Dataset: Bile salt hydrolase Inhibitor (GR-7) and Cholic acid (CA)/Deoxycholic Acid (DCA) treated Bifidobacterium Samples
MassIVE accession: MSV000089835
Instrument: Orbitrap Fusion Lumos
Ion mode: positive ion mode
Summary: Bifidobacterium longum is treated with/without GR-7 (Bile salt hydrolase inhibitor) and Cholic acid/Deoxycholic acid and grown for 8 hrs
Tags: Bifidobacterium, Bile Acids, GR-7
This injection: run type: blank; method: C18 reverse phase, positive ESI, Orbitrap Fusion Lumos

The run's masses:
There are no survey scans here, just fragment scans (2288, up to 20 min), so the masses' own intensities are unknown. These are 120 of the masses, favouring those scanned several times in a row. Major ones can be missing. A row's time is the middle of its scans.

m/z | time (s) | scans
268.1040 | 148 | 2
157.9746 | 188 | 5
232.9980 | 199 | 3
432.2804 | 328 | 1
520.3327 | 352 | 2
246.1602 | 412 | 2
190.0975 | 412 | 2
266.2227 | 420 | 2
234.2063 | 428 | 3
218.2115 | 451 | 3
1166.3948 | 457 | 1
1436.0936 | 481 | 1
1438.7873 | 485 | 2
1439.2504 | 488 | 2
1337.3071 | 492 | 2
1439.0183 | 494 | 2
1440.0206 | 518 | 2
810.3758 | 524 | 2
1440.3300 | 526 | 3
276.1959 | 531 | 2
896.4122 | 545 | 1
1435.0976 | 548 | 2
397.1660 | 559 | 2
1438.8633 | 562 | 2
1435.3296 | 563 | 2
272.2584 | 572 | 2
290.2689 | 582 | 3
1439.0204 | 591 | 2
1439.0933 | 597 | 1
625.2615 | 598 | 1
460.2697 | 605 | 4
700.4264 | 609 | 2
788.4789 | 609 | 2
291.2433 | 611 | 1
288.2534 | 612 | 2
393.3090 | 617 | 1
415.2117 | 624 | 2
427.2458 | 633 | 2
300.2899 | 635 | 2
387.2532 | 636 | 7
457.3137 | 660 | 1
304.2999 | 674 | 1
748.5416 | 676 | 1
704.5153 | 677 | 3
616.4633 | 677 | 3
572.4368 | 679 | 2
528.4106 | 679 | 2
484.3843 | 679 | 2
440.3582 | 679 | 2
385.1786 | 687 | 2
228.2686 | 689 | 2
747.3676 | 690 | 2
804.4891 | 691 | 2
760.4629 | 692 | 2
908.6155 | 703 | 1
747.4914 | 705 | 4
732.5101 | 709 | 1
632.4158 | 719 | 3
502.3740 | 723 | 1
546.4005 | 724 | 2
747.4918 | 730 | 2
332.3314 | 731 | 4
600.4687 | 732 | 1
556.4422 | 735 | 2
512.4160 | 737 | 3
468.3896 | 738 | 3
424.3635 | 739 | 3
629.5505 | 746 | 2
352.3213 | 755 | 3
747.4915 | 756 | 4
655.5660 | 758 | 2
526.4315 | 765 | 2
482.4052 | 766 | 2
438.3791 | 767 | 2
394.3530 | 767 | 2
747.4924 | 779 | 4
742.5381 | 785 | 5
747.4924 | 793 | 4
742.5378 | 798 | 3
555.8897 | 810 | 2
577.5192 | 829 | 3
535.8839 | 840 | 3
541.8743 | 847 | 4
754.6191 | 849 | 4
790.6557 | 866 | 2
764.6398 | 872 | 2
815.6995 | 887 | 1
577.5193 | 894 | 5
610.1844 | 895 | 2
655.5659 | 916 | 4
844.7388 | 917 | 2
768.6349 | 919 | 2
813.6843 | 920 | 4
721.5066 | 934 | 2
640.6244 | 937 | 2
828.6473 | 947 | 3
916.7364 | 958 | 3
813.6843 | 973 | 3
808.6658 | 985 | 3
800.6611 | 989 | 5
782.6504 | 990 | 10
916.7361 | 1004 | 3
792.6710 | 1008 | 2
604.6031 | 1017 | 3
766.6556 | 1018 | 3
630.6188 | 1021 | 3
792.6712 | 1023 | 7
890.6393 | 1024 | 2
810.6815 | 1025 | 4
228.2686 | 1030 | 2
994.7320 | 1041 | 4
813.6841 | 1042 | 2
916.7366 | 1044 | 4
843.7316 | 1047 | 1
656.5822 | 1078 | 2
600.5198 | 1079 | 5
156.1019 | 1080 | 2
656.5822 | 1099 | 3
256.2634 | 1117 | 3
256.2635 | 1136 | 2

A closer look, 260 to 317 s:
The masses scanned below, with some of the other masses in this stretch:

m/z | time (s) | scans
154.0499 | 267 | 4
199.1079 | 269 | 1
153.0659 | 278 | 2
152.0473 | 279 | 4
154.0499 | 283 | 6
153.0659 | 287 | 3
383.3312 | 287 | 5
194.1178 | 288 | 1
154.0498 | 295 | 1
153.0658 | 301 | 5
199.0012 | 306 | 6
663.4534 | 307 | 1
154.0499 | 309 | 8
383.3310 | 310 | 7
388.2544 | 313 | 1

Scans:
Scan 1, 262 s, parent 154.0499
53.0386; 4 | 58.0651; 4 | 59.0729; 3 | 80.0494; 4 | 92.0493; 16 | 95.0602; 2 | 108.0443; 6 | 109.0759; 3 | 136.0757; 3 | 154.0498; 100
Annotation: Ion C7H8NO3+, likely [M+H]+ of C7H7NO3; structure open.
Assigned peaks:
154.0498 = C7H8NO3+ precursor
108.0443 = C6H6NO+ (loss of CH2O2)
92.0493 = C6H6N+ (loss of CH2O3)
80.0494 = C5H6N+ (loss of C2H2O3)
53.0386 = C4H5+

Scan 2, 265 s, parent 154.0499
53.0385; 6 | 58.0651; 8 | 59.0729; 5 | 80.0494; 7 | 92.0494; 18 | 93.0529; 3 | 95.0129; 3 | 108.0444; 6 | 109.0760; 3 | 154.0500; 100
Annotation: Ion C7H8NO3+, likely [M+H]+ of C7H7NO3; structure open.
Assigned peaks:
154.0500 = C7H8NO3+ precursor
108.0444 = C6H6NO+ (loss of CH2O2)
95.0129 = C5H3O2+ (loss of C2H5NO)
92.0494 = C6H6N+ (loss of CH2O3)
80.0494 = C5H6N+ (loss of C2H2O3)
53.0385 = C4H5+

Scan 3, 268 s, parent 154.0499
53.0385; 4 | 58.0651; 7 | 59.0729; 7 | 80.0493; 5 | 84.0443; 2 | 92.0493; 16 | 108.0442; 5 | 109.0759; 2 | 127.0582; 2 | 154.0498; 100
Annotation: Ion C7H8NO3+, likely [M+H]+ of C7H7NO3; structure open.
Assigned peaks:
154.0498 = C7H8NO3+ precursor
108.0442 = C6H6NO+ (loss of CH2O2)
92.0493 = C6H6N+ (loss of CH2O3)
84.0443 = C4H6NO+ (loss of C3H2O2)
80.0493 = C5H6N+ (loss of C2H2O3)
53.0385 = C4H5+

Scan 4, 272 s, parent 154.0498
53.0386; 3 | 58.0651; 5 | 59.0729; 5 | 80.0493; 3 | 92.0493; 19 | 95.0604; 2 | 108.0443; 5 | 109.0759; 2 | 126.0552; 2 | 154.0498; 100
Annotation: Ion C7H8NO3+, likely [M+H]+ of C7H7NO3; structure open.
Assigned peaks:
154.0498 = C7H8NO3+ precursor
126.0552 = C6H8NO2+ (loss of CO)
108.0443 = C6H6NO+ (loss of CH2O2)
92.0493 = C6H6N+ (loss of CH2O3)
80.0493 = C5H6N+ (loss of C2H2O3)
53.0386 = C4H5+

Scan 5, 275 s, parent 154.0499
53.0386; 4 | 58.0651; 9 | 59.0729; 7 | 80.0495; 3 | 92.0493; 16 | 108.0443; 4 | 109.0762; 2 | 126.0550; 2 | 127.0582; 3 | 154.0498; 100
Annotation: Ion C7H8NO3+, likely [M+H]+ of C7H7NO3; structure open.
Assigned peaks:
154.0498 = C7H8NO3+ precursor
126.0550 = C6H8NO2+ (loss of CO)
108.0443 = C6H6NO+ (loss of CH2O2)
92.0493 = C6H6N+ (loss of CH2O3)
80.0495 = C5H6N+ (loss of C2H2O3)
53.0386 = C4H5+

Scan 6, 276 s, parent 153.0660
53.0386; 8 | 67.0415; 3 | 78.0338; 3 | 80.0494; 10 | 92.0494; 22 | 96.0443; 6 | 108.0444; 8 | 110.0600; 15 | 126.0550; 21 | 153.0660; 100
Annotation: Formula C7H8N2O2, ion [M+H]+. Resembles N1-Methyl-2-pyridone-5-carboxamide (Cn1cc(C(=N)O)ccc1=O) but not peak for peak; possibly an isomer.
Assigned peaks:
153.0660 = C7H9N2O2+ precursor
110.0600 = C6H8NO+ (loss of HNCO)
108.0444 = C6H6NO+ (loss of CH3NO)
92.0494 = C6H6N+ (loss of CH3NO2)
80.0494 = C5H6N+ (loss of C2H3NO2)
78.0338 = C5H4N+ (loss of C2H5NO2)
53.0386 = C4H5+

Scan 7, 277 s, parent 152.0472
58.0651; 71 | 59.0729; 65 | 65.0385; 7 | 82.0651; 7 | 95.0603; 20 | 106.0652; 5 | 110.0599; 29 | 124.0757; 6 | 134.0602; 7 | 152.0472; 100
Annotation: Low-mass fragments fit 58.0651 C3H8N+. No confident formula. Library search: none.

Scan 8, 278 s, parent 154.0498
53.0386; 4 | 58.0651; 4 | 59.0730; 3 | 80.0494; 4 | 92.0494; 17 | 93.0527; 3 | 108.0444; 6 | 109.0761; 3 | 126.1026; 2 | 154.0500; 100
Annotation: Ion C7H8NO3+, likely [M+H]+ of C7H7NO3; structure open.
Assigned peaks:
154.0500 = C7H8NO3+ precursor
108.0444 = C6H6NO+ (loss of CH2O2)
92.0494 = C6H6N+ (loss of CH2O3)
80.0494 = C5H6N+ (loss of C2H2O3)
53.0386 = C4H5+

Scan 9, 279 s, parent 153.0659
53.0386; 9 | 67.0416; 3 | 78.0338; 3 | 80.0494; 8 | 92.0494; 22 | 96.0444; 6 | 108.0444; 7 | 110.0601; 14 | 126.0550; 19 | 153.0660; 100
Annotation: Level 3: C7H8N2O2 | [M+H]+ | N1-Methyl-2-pyridone-5-carboxamide or isomer | Cn1cc(C(=N)O)ccc1=O.
Assigned peaks:
153.0660 = C7H9N2O2+ precursor
110.0601 = C6H8NO+ (loss of HNCO)
108.0444 = C6H6NO+ (loss of CH3NO)
92.0494 = C6H6N+ (loss of CH3NO2)
80.0494 = C5H6N+ (loss of C2H3NO2)
78.0338 = C5H4N+ (loss of C2H5NO2)
53.0386 = C4H5+

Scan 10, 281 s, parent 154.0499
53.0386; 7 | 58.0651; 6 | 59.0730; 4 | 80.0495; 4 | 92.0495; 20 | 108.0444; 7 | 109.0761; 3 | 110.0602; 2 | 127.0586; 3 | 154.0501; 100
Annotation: Ion C7H8NO3+, likely [M+H]+ of C7H7NO3; structure open.
Assigned peaks:
154.0501 = C7H8NO3+ precursor
110.0602 = C6H8NO+ (loss of CO2)
108.0444 = C6H6NO+ (loss of CH2O2)
92.0495 = C6H6N+ (loss of CH2O3)
80.0495 = C5H6N+ (loss of C2H2O3)
53.0386 = C4H5+

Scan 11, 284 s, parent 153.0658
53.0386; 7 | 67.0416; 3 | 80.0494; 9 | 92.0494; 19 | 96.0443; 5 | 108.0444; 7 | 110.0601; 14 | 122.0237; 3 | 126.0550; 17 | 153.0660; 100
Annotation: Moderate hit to N1-Methyl-2-pyridone-5-carboxamide, Cn1cc(C(=N)O)ccc1=O; C7H8N2O2 as [M+H]+. The formula is firmer than the structure.
Assigned peaks:
153.0660 = C7H9N2O2+ precursor
122.0237 = C6H4NO2+ (loss of CH5N)
110.0601 = C6H8NO+ (loss of HNCO)
108.0444 = C6H6NO+ (loss of CH3NO)
92.0494 = C6H6N+ (loss of CH3NO2)
80.0494 = C5H6N+ (loss of C2H3NO2)
53.0386 = C4H5+

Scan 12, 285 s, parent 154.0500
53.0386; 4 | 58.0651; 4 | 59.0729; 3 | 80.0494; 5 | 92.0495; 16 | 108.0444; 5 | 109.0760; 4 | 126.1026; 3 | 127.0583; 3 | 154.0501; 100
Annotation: Ion C7H8NO3+, likely [M+H]+ of C7H7NO3; structure open.
Assigned peaks:
154.0501 = C7H8NO3+ precursor
108.0444 = C6H6NO+ (loss of CH2O2)
92.0495 = C6H6N+ (loss of CH2O3)
80.0494 = C5H6N+ (loss of C2H2O3)
53.0386 = C4H5+

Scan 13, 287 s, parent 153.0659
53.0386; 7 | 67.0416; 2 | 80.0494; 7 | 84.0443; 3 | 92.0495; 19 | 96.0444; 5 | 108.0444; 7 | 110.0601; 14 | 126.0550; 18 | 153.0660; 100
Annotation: C7H8N2O2, [M+H]+: N1-Methyl-2-pyridone-5-carboxamide or an isomer (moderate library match). Cn1cc(C(=N)O)ccc1=O.
Assigned peaks:
153.0660 = C7H9N2O2+ precursor
110.0601 = C6H8NO+ (loss of HNCO)
108.0444 = C6H6NO+ (loss of CH3NO)
92.0495 = C6H6N+ (loss of CH3NO2)
84.0443 = C4H6NO+ (loss of C3H3NO)
80.0494 = C5H6N+ (loss of C2H3NO2)
53.0386 = C4H5+

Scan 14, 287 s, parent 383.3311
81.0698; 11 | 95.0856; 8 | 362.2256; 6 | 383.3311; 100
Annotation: The ion is C27H43O+. Likely class: Steroids and steroid derivatives.
Candidates for C27H42O [M+H]+, with the chance of each:
47% 3,5-cholestadien-7-one, CC(C)CCCC(C)C1CCC2C3C(=O)C=C4C=CCCC4(C)C3CCC12C
9% CC(C)CCCC(C)C1CCC2C3C(C=O)=C4C=CCCC4(C)C3CCC12C
4% CC(C)CCCC(C)C1CCC2C3CCC4=CC=CC(=O)C4(C)C3CCC12C
40% not listed
Assigned peaks:
383.3311 = C27H43O+ precursor
95.0856 = C7H11+
81.0698 = C6H9+

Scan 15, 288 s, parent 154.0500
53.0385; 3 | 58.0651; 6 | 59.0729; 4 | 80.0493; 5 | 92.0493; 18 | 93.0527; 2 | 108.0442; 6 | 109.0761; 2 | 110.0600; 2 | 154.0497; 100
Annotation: Ion C7H8NO3+, likely [M+H]+ of C7H7NO3; structure open.
Assigned peaks:
154.0497 = C7H8NO3+ precursor
110.0600 = C6H8NO+ (loss of CO2)
108.0442 = C6H6NO+ (loss of CH2O2)
92.0493 = C6H6N+ (loss of CH2O3)
80.0493 = C5H6N+ (loss of C2H2O3)
53.0385 = C4H5+

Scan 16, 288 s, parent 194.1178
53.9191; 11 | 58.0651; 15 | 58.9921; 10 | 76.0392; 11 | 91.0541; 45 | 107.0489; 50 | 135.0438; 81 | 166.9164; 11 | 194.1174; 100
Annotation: The ion is C11H16NO2+.
Candidates for C11H16NO2 [M]+, with the chance of each:
6% benzyl-(carboxymethyl)-dimethylazanium, C[N+](C)(CC(=O)O)Cc1ccccc1
4% (4-carboxyphenyl)methyl-trimethylazanium, C[N+](C)(C)Cc1ccc(C(=O)O)cc1
90% not listed
Assigned peaks:
194.1174 = C11H16NO2+ precursor
135.0438 = C8H7O2+ (loss of C3H9N)
107.0489 = C7H7O+ (loss of C4H9NO)
91.0541 = C7H7+
76.0392 = C2H6NO2+
58.0651 = C3H8N+

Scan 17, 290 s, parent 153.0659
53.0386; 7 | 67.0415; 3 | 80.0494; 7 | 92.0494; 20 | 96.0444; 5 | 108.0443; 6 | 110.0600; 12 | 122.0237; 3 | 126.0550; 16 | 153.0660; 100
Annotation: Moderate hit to N1-Methyl-2-pyridone-5-carboxamide, Cn1cc(C(=N)O)ccc1=O; C7H8N2O2 as [M+H]+. The formula is firmer than the structure.
Assigned peaks:
153.0660 = C7H9N2O2+ precursor
122.0237 = C6H4NO2+ (loss of CH5N)
110.0600 = C6H8NO+ (loss of HNCO)
108.0443 = C6H6NO+ (loss of CH3NO)
92.0494 = C6H6N+ (loss of CH3NO2)
80.0494 = C5H6N+ (loss of C2H3NO2)
53.0386 = C4H5+

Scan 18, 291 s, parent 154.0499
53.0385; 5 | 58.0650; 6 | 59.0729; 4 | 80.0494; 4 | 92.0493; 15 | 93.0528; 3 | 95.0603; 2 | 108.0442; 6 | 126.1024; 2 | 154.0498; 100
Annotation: Ion C7H8NO3+, likely [M+H]+ of C7H7NO3; structure open.
Assigned peaks:
154.0498 = C7H8NO3+ precursor
108.0442 = C6H6NO+ (loss of CH2O2)
92.0493 = C6H6N+ (loss of CH2O3)
80.0494 = C5H6N+ (loss of C2H2O3)
53.0385 = C4H5+

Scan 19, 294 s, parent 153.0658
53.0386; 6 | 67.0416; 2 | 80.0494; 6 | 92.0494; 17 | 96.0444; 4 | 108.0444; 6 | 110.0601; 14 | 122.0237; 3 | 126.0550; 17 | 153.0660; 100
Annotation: N1-Methyl-2-pyridone-5-carboxamide, Cn1cc(C(N)=O)ccc1=O or a close isomer (C7H8N2O2, [M+H]+). Likely class: Pyridines and derivatives.
Candidates for C7H8N2O2 [M+H]+, with the chance of each:
48% N1-Methyl-2-pyridone-5-carboxamide, Cn1cc(C(N)=O)ccc1=O
52% not listed
Assigned peaks:
153.0660 = C7H9N2O2+ precursor
126.0550 = C6H8NO2+ (loss of HCN)
122.0237 = C6H4NO2+ (loss of CH5N)
110.0601 = C6H8NO+ (loss of HNCO)
108.0444 = C6H6NO+ (loss of CH3NO)
96.0444 = C5H6NO+ (loss of C2H3NO)
92.0494 = C6H6N+ (loss of CH3NO2)
80.0494 = C5H6N+ (loss of C2H3NO2)
53.0386 = C4H5+

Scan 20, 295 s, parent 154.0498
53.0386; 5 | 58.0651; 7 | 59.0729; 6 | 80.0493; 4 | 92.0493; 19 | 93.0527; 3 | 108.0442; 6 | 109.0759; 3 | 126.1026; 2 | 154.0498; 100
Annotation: Ion C7H8NO3+, likely [M+H]+ of C7H7NO3; structure open.
Assigned peaks:
154.0498 = C7H8NO3+ precursor
108.0442 = C6H6NO+ (loss of CH2O2)
92.0493 = C6H6N+ (loss of CH2O3)
80.0493 = C5H6N+ (loss of C2H2O3)
53.0386 = C4H5+

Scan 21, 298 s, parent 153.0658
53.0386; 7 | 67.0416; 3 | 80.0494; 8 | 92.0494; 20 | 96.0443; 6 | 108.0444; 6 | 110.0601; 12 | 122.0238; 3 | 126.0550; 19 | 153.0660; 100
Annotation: C7H8N2O2, [M+H]+: N1-Methyl-2-pyridone-5-carboxamide or an isomer (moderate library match). Cn1cc(C(=N)O)ccc1=O.
Assigned peaks:
153.0660 = C7H9N2O2+ precursor
122.0238 = C6H4NO2+ (loss of CH5N)
110.0601 = C6H8NO+ (loss of HNCO)
108.0444 = C6H6NO+ (loss of CH3NO)
92.0494 = C6H6N+ (loss of CH3NO2)
80.0494 = C5H6N+ (loss of C2H3NO2)
53.0386 = C4H5+

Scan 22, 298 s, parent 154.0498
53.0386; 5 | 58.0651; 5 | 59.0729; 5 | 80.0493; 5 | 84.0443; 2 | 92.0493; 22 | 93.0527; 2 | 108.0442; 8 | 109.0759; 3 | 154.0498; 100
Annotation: Ion C7H8NO3+, likely [M+H]+ of C7H7NO3; structure open.
Assigned peaks:
154.0498 = C7H8NO3+ precursor
108.0442 = C6H6NO+ (loss of CH2O2)
92.0493 = C6H6N+ (loss of CH2O3)
84.0443 = C4H6NO+ (loss of C3H2O2)
80.0493 = C5H6N+ (loss of C2H2O3)
53.0386 = C4H5+

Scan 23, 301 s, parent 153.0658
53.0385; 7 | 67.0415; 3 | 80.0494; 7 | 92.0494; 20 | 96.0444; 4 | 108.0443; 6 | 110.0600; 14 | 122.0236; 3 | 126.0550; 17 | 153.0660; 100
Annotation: Level 3: C7H8N2O2 | [M+H]+ | N1-Methyl-2-pyridone-5-carboxamide or isomer | O=c1ccc(C(=N)O)cn1C.
Assigned peaks:
153.0660 = C7H9N2O2+ precursor
122.0236 = C6H4NO2+ (loss of CH5N)
110.0600 = C6H8NO+ (loss of HNCO)
108.0443 = C6H6NO+ (loss of CH3NO)
92.0494 = C6H6N+ (loss of CH3NO2)
80.0494 = C5H6N+ (loss of C2H3NO2)
53.0385 = C4H5+

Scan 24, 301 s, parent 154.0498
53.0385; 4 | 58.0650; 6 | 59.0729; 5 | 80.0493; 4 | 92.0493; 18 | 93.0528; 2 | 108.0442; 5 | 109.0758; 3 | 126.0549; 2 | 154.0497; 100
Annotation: Ion C7H8NO3+, likely [M+H]+ of C7H7NO3; structure open.
Assigned peaks:
154.0497 = C7H8NO3+ precursor
126.0549 = C6H8NO2+ (loss of CO)
108.0442 = C6H6NO+ (loss of CH2O2)
92.0493 = C6H6N+ (loss of CH2O3)
80.0493 = C5H6N+ (loss of C2H2O3)
53.0385 = C4H5+

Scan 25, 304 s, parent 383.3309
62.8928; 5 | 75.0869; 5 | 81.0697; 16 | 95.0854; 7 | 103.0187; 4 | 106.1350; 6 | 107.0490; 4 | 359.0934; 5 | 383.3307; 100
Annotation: Ion C27H43O+, likely [M+H]+ of C27H42O; structure open.
Candidates for C27H42O [M+H]+, with the chance of each:
42% 3,5-cholestadien-7-one, CC(C)CCCC(C)C1CCC2C3C(=O)C=C4C=CCCC4(C)C3CCC12C
5% CC(C)CCCC(C)C1CCC2C3C(C=O)=C4C=CCCC4(C)C3CCC12C
53% not listed
Assigned peaks:
383.3307 = C27H43O+ precursor
107.0490 = C7H7O+
95.0854 = C7H11+
81.0697 = C6H9+

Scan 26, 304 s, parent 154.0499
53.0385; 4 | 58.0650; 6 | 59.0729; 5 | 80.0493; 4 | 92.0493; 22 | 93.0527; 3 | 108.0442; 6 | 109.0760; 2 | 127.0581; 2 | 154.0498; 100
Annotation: Ion C7H8NO3+, likely [M+H]+ of C7H7NO3; structure open.
Assigned peaks:
154.0498 = C7H8NO3+ precursor
108.0442 = C6H6NO+ (loss of CH2O2)
92.0493 = C6H6N+ (loss of CH2O3)
80.0493 = C5H6N+ (loss of C2H2O3)
53.0385 = C4H5+

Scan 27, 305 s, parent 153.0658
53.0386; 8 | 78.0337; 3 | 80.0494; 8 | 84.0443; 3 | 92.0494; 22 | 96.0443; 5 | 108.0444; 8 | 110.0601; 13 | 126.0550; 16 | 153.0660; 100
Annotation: Level 3: C7H8N2O2 | [M+H]+ | N1-Methyl-2-pyridone-5-carboxamide or isomer | Cn1cc(C(=N)O)ccc1=O.
Assigned peaks:
153.0660 = C7H9N2O2+ precursor
110.0601 = C6H8NO+ (loss of HNCO)
108.0444 = C6H6NO+ (loss of CH3NO)
92.0494 = C6H6N+ (loss of CH3NO2)
84.0443 = C4H6NO+ (loss of C3H3NO)
80.0494 = C5H6N+ (loss of C2H3NO2)
78.0337 = C5H4N+ (loss of C2H5NO2)
53.0386 = C4H5+

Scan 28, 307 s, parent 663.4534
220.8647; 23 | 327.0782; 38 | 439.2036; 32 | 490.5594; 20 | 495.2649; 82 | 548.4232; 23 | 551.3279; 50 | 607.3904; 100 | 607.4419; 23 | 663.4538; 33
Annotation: [M+H]+ of C42H63O4P; probably Tris(2,4-di-tert-butylphenyl)phosphate, CC(C)(C)c1ccc(OP(=O)(Oc2ccc(C(C)(C)C)cc2C(C)(C)C)Oc2ccc(C(C)(C)C)cc2C(C)(C)C)c(C(C)(C)C)c1 or a near isomer.
Candidates for C42H63O4P [M+H]+, with the chance of each:
44% Tris(2,4-di-tert-butylphenyl)phosphate, CC(C)(C)c1ccc(OP(=O)(Oc2ccc(C(C)(C)C)cc2C(C)(C)C)Oc2ccc(C(C)(C)C)cc2C(C)(C)C)c(C(C)(C)C)c1
56% not listed
Assigned peaks:
663.4538 = C42H64O4P+ precursor
607.3904 = C38H56O4P+ (loss of C4H8)
551.3279 = C34H48O4P+
495.2649 = C30H40O4P+
439.2036 = C26H32O4P+
327.0782 = C18H16O4P+

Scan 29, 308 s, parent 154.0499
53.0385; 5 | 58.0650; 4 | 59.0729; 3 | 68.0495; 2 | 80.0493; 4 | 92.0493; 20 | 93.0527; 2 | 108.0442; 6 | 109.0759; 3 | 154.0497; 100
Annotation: Ion C7H8NO3+, likely [M+H]+ of C7H7NO3; structure open.
Assigned peaks:
154.0497 = C7H8NO3+ precursor
108.0442 = C6H6NO+ (loss of CH2O2)
92.0493 = C6H6N+ (loss of CH2O3)
80.0493 = C5H6N+ (loss of C2H2O3)
68.0495 = C4H6N+ (loss of C3H2O3)
53.0385 = C4H5+

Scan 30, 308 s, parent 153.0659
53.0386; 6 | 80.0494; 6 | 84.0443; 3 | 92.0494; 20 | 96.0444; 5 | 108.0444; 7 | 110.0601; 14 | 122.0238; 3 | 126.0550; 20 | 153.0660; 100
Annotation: [M+H]+ of C7H8N2O2. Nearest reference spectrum N1-Methyl-2-pyridone-5-carboxamide, Cn1cc(C(=N)O)ccc1=O; the fit is partial, so an isomer is as likely.
Assigned peaks:
153.0660 = C7H9N2O2+ precursor
122.0238 = C6H4NO2+ (loss of CH5N)
110.0601 = C6H8NO+ (loss of HNCO)
108.0444 = C6H6NO+ (loss of CH3NO)
92.0494 = C6H6N+ (loss of CH3NO2)
84.0443 = C4H6NO+ (loss of C3H3NO)
80.0494 = C5H6N+ (loss of C2H3NO2)
53.0386 = C4H5+

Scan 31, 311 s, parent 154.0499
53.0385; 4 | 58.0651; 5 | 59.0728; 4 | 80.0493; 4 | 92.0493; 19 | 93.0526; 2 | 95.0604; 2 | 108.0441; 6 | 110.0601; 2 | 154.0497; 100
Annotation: Ion C7H8NO3+, likely [M+H]+ of C7H7NO3; structure open.
Assigned peaks:
154.0497 = C7H8NO3+ precursor
110.0601 = C6H8NO+ (loss of CO2)
108.0441 = C6H6NO+ (loss of CH2O2)
92.0493 = C6H6N+ (loss of CH2O3)
80.0493 = C5H6N+ (loss of C2H2O3)
53.0385 = C4H5+

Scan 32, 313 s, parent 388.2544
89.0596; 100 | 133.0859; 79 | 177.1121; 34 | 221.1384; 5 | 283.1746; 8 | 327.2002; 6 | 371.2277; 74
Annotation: Octaethylene glycol, OCCOCCOCCOCCOCCOCCOCCOCCO; C16H34O9, [M+NH4]+. No standard was run. Likely class: Organooxygen compounds.
Candidates for C16H34O9 [M+NH4]+, with the chance of each:
92% Octaethylene glycol, OCCOCCOCCOCCOCCOCCOCCOCCO
8% not listed
Assigned peaks:
371.2277 = C16H35O9+ (loss of NH3)
327.2002 = C14H31O8+ (*OCCOCCOCCOCCOCCOCCOCCO)
283.1746 = C12H27O7+ (*OCCOCCOCCOCCOCCOCCO)
177.1121 = C8H17O4+ (*CCOCCOCCOCCO)
133.0859 = C6H13O3+ (*CCOCCOCCO)
89.0596 = C4H9O2+ (*CCOCCO)

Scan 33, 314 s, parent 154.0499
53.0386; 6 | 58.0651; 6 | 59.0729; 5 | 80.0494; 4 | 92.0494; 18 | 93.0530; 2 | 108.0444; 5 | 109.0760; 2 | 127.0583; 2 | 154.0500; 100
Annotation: Ion C7H8NO3+, likely [M+H]+ of C7H7NO3; structure open.
Assigned peaks:
154.0500 = C7H8NO3+ precursor
108.0444 = C6H6NO+ (loss of CH2O2)
92.0494 = C6H6N+ (loss of CH2O3)
80.0494 = C5H6N+ (loss of C2H2O3)
53.0386 = C4H5+

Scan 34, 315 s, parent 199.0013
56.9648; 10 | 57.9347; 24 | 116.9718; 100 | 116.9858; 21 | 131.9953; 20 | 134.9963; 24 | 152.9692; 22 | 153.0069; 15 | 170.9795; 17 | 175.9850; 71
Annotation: Likely inorganic or metal-containing ion.

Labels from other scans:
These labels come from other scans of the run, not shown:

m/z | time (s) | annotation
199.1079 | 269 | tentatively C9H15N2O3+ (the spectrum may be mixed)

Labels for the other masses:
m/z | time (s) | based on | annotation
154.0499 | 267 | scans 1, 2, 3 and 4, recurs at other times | probably C7H7NO3 [M+H]+ (perhaps background, or a peak's tail)
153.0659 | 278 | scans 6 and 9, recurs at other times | tentatively N1-Methyl-2-pyridone-5-carboxamide or an isomer, C7H8N2O2 [M+H]+ (perhaps background, or a peak's tail)
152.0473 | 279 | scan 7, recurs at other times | unknown (perhaps background, or a peak's tail)
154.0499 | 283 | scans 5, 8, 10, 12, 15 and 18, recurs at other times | probably C7H7NO3 [M+H]+ (perhaps background, or a peak's tail)
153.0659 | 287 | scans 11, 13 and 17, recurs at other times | tentatively N1-Methyl-2-pyridone-5-carboxamide or an isomer, C7H8N2O2 [M+H]+ (perhaps background, or a peak's tail)
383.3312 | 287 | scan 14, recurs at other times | C27H43O+ (perhaps background, or a peak's tail)
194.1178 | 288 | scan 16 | C11H16NO2+
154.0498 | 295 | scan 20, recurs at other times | probably C7H7NO3 [M+H]+ (perhaps background, or a peak's tail)
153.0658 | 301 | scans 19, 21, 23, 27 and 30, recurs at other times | N1-Methyl-2-pyridone-5-carboxamide or an isomer, C7H8N2O2 [M+H]+ (perhaps background, or a peak's tail)
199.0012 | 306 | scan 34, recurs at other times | probably an inorganic or metal-containing ion (perhaps background, or a peak's tail)
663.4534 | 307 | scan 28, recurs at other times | likely Tris(2,4-di-tert-butylphenyl)phosphate or an isomer, C42H63O4P [M+H]+, usually a lab contaminant (perhaps background, or a peak's tail)
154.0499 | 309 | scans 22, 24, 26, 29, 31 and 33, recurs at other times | probably C7H7NO3 [M+H]+ (perhaps background, or a peak's tail)
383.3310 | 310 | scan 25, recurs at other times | probably C27H42O [M+H]+ (perhaps background, or a peak's tail)
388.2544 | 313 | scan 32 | Octaethylene glycol, C16H34O9 [M+NH4]+, usually a lab contaminant